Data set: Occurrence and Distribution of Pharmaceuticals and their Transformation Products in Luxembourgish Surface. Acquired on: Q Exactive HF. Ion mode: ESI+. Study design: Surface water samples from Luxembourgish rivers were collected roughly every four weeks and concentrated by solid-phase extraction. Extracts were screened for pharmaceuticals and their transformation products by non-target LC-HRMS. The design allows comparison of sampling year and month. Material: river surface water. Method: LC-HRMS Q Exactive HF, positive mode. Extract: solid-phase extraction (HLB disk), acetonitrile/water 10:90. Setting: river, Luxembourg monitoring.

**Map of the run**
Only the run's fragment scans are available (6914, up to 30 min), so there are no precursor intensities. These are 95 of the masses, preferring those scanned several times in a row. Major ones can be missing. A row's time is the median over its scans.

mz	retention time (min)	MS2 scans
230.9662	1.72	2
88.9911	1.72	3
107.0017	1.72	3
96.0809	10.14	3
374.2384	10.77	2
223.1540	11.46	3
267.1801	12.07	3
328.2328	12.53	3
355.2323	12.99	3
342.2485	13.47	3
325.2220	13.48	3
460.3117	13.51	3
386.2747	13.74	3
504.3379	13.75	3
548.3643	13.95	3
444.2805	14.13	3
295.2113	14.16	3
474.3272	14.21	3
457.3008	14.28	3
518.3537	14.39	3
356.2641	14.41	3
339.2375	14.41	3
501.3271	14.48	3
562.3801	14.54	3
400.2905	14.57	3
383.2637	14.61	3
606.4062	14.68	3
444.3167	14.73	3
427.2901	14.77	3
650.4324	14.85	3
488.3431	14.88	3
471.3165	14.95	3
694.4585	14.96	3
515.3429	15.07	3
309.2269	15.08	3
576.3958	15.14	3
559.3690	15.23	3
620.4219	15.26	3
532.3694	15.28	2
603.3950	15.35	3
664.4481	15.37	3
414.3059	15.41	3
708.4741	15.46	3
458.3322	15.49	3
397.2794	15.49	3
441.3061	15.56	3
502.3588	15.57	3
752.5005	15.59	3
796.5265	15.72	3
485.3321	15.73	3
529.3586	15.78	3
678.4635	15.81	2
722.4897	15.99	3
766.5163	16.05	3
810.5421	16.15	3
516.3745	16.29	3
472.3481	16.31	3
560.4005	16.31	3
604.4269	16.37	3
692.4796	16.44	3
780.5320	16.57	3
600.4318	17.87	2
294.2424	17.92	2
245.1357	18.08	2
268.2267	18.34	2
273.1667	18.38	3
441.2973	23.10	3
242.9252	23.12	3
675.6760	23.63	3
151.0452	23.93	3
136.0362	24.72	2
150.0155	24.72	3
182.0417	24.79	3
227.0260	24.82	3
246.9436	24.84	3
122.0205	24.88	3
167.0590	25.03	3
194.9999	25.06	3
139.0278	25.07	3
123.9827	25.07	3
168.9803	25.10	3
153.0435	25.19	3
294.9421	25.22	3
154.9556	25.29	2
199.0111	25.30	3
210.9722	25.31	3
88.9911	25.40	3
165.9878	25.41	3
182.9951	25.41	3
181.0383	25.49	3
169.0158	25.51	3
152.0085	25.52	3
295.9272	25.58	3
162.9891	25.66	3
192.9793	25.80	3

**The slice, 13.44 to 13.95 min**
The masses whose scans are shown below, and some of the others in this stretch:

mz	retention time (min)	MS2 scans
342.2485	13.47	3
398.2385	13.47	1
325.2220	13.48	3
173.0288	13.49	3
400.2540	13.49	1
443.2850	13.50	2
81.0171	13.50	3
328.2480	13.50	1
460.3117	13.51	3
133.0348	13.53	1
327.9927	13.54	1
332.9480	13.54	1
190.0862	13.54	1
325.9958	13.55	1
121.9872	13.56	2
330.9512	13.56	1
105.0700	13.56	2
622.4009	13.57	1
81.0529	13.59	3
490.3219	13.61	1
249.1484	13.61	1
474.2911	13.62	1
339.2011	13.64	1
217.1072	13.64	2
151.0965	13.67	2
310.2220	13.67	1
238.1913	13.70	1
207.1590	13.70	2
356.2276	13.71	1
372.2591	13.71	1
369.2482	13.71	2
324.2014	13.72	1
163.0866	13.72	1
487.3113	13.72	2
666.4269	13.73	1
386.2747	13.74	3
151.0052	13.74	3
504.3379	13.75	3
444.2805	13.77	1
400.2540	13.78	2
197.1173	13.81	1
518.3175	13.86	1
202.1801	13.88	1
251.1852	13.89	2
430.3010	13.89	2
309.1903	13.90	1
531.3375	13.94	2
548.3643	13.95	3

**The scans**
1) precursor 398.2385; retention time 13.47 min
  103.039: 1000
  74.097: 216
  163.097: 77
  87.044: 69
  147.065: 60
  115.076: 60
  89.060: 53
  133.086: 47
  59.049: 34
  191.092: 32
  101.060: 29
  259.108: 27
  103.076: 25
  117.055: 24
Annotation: Tentative composition C17H36NO9+. (p = 0.64). Likely class: Carboxylic acids and derivatives.
Candidates, with the chance of each: COC(=O)COCCOCCOCCOCCOCCOCCOCCN as [M+H]+: 0.17; CC(C)(C)OC(=O)CCOCCOCCOCCOCCOCC(=O)O as [M+NH4]+: 0.11; CC(C)(C)OC(=O)COCCOCCOCCOCCOCCC(=O)O as [M+NH4]+: 0.05; C=CCOCCOCCOCCOCCOCCOCCOCC(=O)O as [M+NH4]+: 0.04; other: 0.63
Fragment ions: 74.097 C4H12N+; 87.044 C4H7O2+; 89.060 C4H9O2+; 103.039 C4H7O3+; 115.076 C6H11O2+; 133.086 C6H13O3+; 147.065 C6H11O4+; 163.097 C7H15O4+

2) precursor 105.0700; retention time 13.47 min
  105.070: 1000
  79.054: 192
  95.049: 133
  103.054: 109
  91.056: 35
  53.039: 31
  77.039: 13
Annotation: Ion formula C8H9+; adduct and structure open.

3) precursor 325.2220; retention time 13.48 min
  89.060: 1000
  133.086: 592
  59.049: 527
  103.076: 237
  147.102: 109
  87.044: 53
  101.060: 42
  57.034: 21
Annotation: Likely formula C15H32O7 ([M+H]+, ion C15H33O7+). (p = 0.99). Likely class: Organooxygen compounds.
Candidates for C15H32O7 [M+H]+, with the chance of each: OCCCOCCCOCCCOCCOCCOCCO (in silico): 0.06; CCOCCOCCOCCOCCOCCOCCOC: 0.05; COCCOCCCOCCOCCOCCOCCOC (in silico): 0.03; other: 0.86
Fragment ions: 59.049 C3H7O+; 87.044 C4H7O2+; 89.060 C4H9O2+; 101.060 C5H9O2+; 103.076 C5H11O2+; 133.086 C6H13O3+; 147.102 C7H15O3+

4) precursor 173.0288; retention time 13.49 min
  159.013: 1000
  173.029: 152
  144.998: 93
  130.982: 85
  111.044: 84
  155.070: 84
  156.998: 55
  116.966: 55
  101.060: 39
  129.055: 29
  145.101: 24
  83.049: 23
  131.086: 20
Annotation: Low-mass fragments fit 111.044 C6H7O2+.

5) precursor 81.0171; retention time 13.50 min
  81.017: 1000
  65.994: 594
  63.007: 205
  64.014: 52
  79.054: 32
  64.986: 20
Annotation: Losses from the precursor: H2O to 63.007.

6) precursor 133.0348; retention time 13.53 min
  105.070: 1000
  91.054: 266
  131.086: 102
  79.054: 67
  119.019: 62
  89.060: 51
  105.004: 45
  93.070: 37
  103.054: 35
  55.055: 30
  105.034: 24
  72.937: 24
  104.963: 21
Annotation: Not annotated.

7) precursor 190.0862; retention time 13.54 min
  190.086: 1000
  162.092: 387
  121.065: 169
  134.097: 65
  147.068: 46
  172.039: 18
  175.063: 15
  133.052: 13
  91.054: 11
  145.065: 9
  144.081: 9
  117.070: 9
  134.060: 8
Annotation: Ion formula C11H12NO2+; adduct and structure open. (p = 1.00).
Fragment ions: 121.065 C8H9O+ (loss of C3H3NO); 134.097 C9H12N+ (loss of C2O2); 147.068 C9H9NO+•; 162.092 C10H12NO+ (loss of CO); 190.086 precursor

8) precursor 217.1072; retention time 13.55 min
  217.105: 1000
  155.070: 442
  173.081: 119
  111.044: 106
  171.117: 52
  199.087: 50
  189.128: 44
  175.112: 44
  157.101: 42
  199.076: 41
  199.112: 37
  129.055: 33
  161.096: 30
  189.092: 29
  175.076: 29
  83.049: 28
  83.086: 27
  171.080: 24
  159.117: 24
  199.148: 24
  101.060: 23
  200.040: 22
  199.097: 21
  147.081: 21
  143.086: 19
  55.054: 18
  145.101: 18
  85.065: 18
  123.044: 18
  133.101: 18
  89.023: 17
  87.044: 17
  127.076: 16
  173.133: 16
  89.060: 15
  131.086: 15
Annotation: Ranked ion formulas (unconfirmed): C10H17O5+, score 0.70. Top candidate: [M+H]+ of C10H16O5. If C10H17O5+: assigned ions: 199.097 C10H15O4+, 173.081 C8H13O4+, 155.070 C8H11O3+, 129.055 C6H9O3+, 123.044 C7H7O2+, 111.044 C6H7O2+, 101.060 C5H9O2+, 85.065 C5H9O+, 83.086 C6H11+, 83.049 C5H7O+, 55.054 C4H7+. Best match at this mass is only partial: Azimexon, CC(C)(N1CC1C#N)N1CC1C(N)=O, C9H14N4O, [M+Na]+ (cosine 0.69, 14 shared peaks).

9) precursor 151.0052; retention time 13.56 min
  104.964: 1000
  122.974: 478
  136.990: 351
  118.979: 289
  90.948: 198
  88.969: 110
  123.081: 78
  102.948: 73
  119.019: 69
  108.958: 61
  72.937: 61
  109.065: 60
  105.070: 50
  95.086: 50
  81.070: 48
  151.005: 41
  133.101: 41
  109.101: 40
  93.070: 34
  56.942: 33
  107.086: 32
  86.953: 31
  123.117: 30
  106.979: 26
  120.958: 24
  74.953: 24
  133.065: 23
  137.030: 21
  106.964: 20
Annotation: Reads as inorganic or metal-containing ion. (p = 0.80)

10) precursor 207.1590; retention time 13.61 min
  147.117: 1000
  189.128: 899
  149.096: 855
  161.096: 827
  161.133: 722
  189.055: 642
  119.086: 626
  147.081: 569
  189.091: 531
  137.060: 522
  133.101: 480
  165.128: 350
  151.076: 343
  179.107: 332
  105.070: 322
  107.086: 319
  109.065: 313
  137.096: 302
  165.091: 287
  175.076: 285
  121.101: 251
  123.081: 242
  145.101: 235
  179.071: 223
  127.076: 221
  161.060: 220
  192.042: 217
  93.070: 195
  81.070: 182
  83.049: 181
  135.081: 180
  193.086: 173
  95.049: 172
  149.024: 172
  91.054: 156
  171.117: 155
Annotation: Tentative composition C10H23O4+. A better scan would help confirm this.

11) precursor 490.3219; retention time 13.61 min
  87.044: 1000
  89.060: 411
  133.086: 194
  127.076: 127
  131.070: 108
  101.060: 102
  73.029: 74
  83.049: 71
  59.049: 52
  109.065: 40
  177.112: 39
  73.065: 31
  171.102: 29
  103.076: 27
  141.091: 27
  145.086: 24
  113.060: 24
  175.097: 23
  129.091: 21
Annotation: Tentative composition C21H48NO11+. (p = 0.77).
Fragment ions: 59.049 C3H7O+; 73.029 C3H5O2+; 83.049 C5H7O+; 87.044 C4H7O2+; 89.060 C4H9O2+; 101.060 C5H9O2+; 127.076 C7H11O2+; 131.070 C6H11O3+; 133.086 C6H13O3+

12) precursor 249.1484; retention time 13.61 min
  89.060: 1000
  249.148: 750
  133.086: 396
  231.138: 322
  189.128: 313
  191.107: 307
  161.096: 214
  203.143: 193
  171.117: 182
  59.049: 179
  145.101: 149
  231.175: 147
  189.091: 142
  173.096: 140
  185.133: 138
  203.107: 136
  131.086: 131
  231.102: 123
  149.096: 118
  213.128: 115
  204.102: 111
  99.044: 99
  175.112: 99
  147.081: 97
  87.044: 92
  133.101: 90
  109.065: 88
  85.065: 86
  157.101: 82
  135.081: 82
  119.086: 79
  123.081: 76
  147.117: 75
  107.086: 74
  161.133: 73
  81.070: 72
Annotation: Ion formula C15H21O3+; adduct and structure open. (p = 1.00).
Fragment ions: 59.049 C3H7O+; 81.070 C6H9+; 85.065 C5H9O+; 87.044 C4H7O2+; 99.044 C5H7O2+; 107.086 C8H11+; 109.065 C7H9O+; 119.086 C9H11+; 123.081 C8H11O+; 131.086 C10H11+; 133.101 C10H13+; 135.081 C9H11O+; 145.101 C11H13+; 147.081 C10H11O+; 147.117 C11H15+; 149.096 C10H13O+; 157.101 C12H13+ (loss of C3H8O3); 161.096 C11H13O+ (loss of C4H8O2); 161.133 C12H17+ (loss of C3H4O3); 171.117 C13H15+ (loss of C2H6O3); 173.096 C12H13O+ (loss of C3H8O2); 175.112 C12H15O+ (loss of C3H6O2); 185.133 C14H17+ (loss of CH2O2 + H2O); 189.091 C12H13O2+ (loss of C3H8O); 189.128 C13H17O+ (loss of C2H4O2); 191.107 C12H15O2+ (loss of C3H6O); 203.107 C13H15O2+ (loss of C2H6O); 203.143 C14H19O+ (loss of CH2O2); 213.128 C15H17O+ (loss of 2 H2O); 231.138 C15H19O2+ (loss of H2O); 249.148 precursor

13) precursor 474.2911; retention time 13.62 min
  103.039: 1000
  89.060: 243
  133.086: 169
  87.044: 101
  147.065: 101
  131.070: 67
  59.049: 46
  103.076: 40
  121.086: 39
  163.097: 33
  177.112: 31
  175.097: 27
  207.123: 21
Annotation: Likely formula C20H40O11 ([M+NH4]+, ion C20H44NO11+). (p = 0.96).
Candidates for C20H40O11 [M+NH4]+, with the chance of each: CCOC(=O)COCCOCCOCCOCCOCCOCCOCCOCCO (in silico): 0.19; other: 0.81
Fragment ions: 59.049 C3H7O+; 87.044 C4H7O2+; 89.060 C4H9O2+; 103.039 C4H7O3+; 103.076 C5H11O2+; 131.070 C6H11O3+; 133.086 C6H13O3+; 147.065 C6H11O4+

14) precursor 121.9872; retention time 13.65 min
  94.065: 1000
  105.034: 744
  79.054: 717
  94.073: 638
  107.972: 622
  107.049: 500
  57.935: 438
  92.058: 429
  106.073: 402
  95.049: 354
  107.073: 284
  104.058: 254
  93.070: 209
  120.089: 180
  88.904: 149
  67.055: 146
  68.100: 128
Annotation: Not annotated.

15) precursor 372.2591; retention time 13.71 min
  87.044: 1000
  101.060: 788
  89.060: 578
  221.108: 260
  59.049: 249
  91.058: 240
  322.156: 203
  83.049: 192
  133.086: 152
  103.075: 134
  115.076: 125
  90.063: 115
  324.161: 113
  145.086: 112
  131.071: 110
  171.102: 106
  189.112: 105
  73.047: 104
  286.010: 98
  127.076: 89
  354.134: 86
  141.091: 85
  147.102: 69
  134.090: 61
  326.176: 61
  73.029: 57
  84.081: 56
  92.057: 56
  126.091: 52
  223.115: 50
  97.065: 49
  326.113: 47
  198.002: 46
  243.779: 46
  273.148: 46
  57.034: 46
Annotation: Low-mass fragments fit 147.102 C7H15O3+, 133.086 C6H13O3+, 131.071 C6H11O3+, 127.076 C7H11O2+, 126.091 C7H12NO+, 115.076 C6H11O2+, 101.060 C5H9O2+, 89.060 C4H9O2+, 87.044 C4H7O2+, 84.081 C5H10N+, 73.029 C3H5O2+, 59.049 C3H7O+.

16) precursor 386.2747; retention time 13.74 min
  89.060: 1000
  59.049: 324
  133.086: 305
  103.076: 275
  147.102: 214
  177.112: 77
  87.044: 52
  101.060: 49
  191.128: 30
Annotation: Likely formula C17H36O8 ([M+NH4]+, ion C17H40NO8+). (p = 0.99). Likely class: Organooxygen compounds.
Fragment ions: 59.049 C3H7O+; 87.044 C4H7O2+; 89.060 C4H9O2+; 101.060 C5H9O2+; 103.076 C5H11O2+; 133.086 C6H13O3+; 147.102 C7H15O3+; 177.112 C8H17O4+

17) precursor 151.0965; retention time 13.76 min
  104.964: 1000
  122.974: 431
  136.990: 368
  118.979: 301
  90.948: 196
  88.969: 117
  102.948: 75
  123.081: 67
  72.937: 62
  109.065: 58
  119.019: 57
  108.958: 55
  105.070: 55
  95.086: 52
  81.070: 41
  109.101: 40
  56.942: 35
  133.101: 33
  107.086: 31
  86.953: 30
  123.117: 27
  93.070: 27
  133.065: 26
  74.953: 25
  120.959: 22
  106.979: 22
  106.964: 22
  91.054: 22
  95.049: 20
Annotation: Likely formula C6H14O4 ([M+H]+, ion C6H15O4+). Some main peaks are unassigned, so the spectrum may be mixed.

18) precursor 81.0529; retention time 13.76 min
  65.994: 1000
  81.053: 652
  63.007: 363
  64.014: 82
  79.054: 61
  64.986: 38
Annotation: Tentative composition C5H6N+. The selected precursor is its M+1 isotope peak.

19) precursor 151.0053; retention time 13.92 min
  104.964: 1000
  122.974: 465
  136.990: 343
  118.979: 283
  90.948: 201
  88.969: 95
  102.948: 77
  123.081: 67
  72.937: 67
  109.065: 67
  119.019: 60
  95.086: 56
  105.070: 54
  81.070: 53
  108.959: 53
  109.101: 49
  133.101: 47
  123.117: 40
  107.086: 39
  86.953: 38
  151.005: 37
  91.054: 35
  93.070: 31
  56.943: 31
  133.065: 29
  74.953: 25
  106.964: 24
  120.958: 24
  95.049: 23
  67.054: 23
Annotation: Reads as inorganic or metal-containing ion. (p = 0.80)

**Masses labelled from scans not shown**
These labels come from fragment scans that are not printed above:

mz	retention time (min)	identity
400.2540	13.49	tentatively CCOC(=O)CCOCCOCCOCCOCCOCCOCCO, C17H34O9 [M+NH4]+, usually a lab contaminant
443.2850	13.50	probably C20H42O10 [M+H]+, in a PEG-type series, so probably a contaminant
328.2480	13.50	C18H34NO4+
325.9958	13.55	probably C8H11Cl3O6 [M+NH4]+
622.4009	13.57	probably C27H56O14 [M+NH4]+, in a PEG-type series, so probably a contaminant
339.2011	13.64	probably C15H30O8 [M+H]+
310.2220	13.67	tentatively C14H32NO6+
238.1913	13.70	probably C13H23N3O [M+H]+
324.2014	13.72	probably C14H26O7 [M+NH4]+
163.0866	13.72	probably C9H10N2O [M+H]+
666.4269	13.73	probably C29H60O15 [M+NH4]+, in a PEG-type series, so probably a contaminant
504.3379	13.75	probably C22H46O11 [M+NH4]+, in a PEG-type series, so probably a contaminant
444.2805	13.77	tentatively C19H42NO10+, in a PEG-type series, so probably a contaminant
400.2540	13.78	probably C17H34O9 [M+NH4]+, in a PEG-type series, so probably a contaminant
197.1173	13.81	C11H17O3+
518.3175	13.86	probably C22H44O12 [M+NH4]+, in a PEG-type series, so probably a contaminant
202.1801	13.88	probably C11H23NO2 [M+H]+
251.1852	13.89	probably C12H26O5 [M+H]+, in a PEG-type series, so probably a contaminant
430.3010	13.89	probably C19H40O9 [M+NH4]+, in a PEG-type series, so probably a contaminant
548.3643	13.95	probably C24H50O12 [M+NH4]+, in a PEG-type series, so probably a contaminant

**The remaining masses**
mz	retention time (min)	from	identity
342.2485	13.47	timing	probably [M+NH4]+ of the molecule that gives 325.2220 (C15H32O7), in a PEG-type series, so probably a contaminant
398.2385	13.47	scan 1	tentatively C17H36NO9+
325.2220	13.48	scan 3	probably C15H32O7 [M+H]+, in a PEG-type series, so probably a contaminant
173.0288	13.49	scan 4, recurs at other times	unknown (perhaps background, or a peak's tail)
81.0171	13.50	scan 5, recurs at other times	unknown (perhaps background, or a peak's tail)
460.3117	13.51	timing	probably [M+NH4]+ of the molecule that gives 443.2850 (C20H42O10), in a PEG-type series, so probably a contaminant
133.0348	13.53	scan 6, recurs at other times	unknown (perhaps background, or a peak's tail)
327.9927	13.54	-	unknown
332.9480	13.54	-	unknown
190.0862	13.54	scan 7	C11H12NO2+
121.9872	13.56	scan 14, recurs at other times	unknown (perhaps background, or a peak's tail)
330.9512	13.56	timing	probably [M+Na]+ of the molecule that gives 325.9958 (C8H11Cl3O6)
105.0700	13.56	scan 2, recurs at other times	probably C8H9+ (perhaps background, or a peak's tail)
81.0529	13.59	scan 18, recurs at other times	perhaps an isotope peak of C5H6N+ (perhaps background, or a peak's tail)
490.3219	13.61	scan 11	tentatively C21H48NO11+, in a PEG-type series, so probably a contaminant
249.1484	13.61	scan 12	C15H21O3+
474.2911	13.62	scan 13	probably C20H40O11 [M+NH4]+, in a PEG-type series, so probably a contaminant
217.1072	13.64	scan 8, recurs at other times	unknown (perhaps background, or a peak's tail)
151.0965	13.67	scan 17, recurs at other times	probably C6H14O4 [M+H]+ (the spectrum may be mixed) (perhaps background, or a peak's tail)
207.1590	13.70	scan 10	tentatively C10H23O4+, in a PEG-type series, so probably a contaminant
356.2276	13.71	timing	probably [M+NH4]+ of the molecule that gives 339.2011 (C15H30O8)
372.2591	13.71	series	probably an ethoxylated polymer, one of a series 44.026 Da apart in neutral mass
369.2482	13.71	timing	probably [M+H]+ of the molecule that gives 386.2747 (C17H36O8), in a PEG-type series, so probably a contaminant
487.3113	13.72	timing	probably [M+H]+ of the molecule that gives 504.3379 (C22H46O11), in a PEG-type series, so probably a contaminant
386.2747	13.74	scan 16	probably C17H36O8 [M+NH4]+, in a PEG-type series, so probably a contaminant
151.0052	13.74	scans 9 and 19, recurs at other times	probably an inorganic or metal-containing ion (perhaps background, or a peak's tail)
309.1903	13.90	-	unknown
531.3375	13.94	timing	probably [M+H]+ of the molecule that gives 548.3643 (C24H50O12), in a PEG-type series, so probably a contaminant

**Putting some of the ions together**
- At 13.48 min, 2 masses probably come from one molecule, C15H32O7, in a PEG-type series, so probably a contaminant: 325.2220 [M+H]+ and 342.2485 [M+NH4]+.
- At 13.50 min, 2 masses probably come from one molecule, C20H42O10, in a PEG-type series, so probably a contaminant: 443.2850 [M+H]+ and 460.3117 [M+NH4]+.
- At 13.55 min, 2 masses probably come from one molecule, C8H11Cl3O6: 325.9958 [M+NH4]+ and 330.9512 [M+Na]+.
- At 13.64 min, 2 masses probably come from one molecule, C15H30O8: 339.2011 [M+H]+ and 356.2276 [M+NH4]+.
- At 13.74 min, 2 masses probably come from one molecule, C17H36O8, in a PEG-type series, so probably a contaminant: 386.2747 [M+NH4]+ and 369.2482 [M+H]+.
- At 13.75 min, 2 masses probably come from one molecule, C22H46O11, in a PEG-type series, so probably a contaminant: 504.3379 [M+NH4]+ and 487.3113 [M+H]+.
- At 13.95 min, 2 masses probably come from one molecule, C24H50O12, in a PEG-type series, so probably a contaminant: 548.3643 [M+NH4]+ and 531.3375 [M+H]+.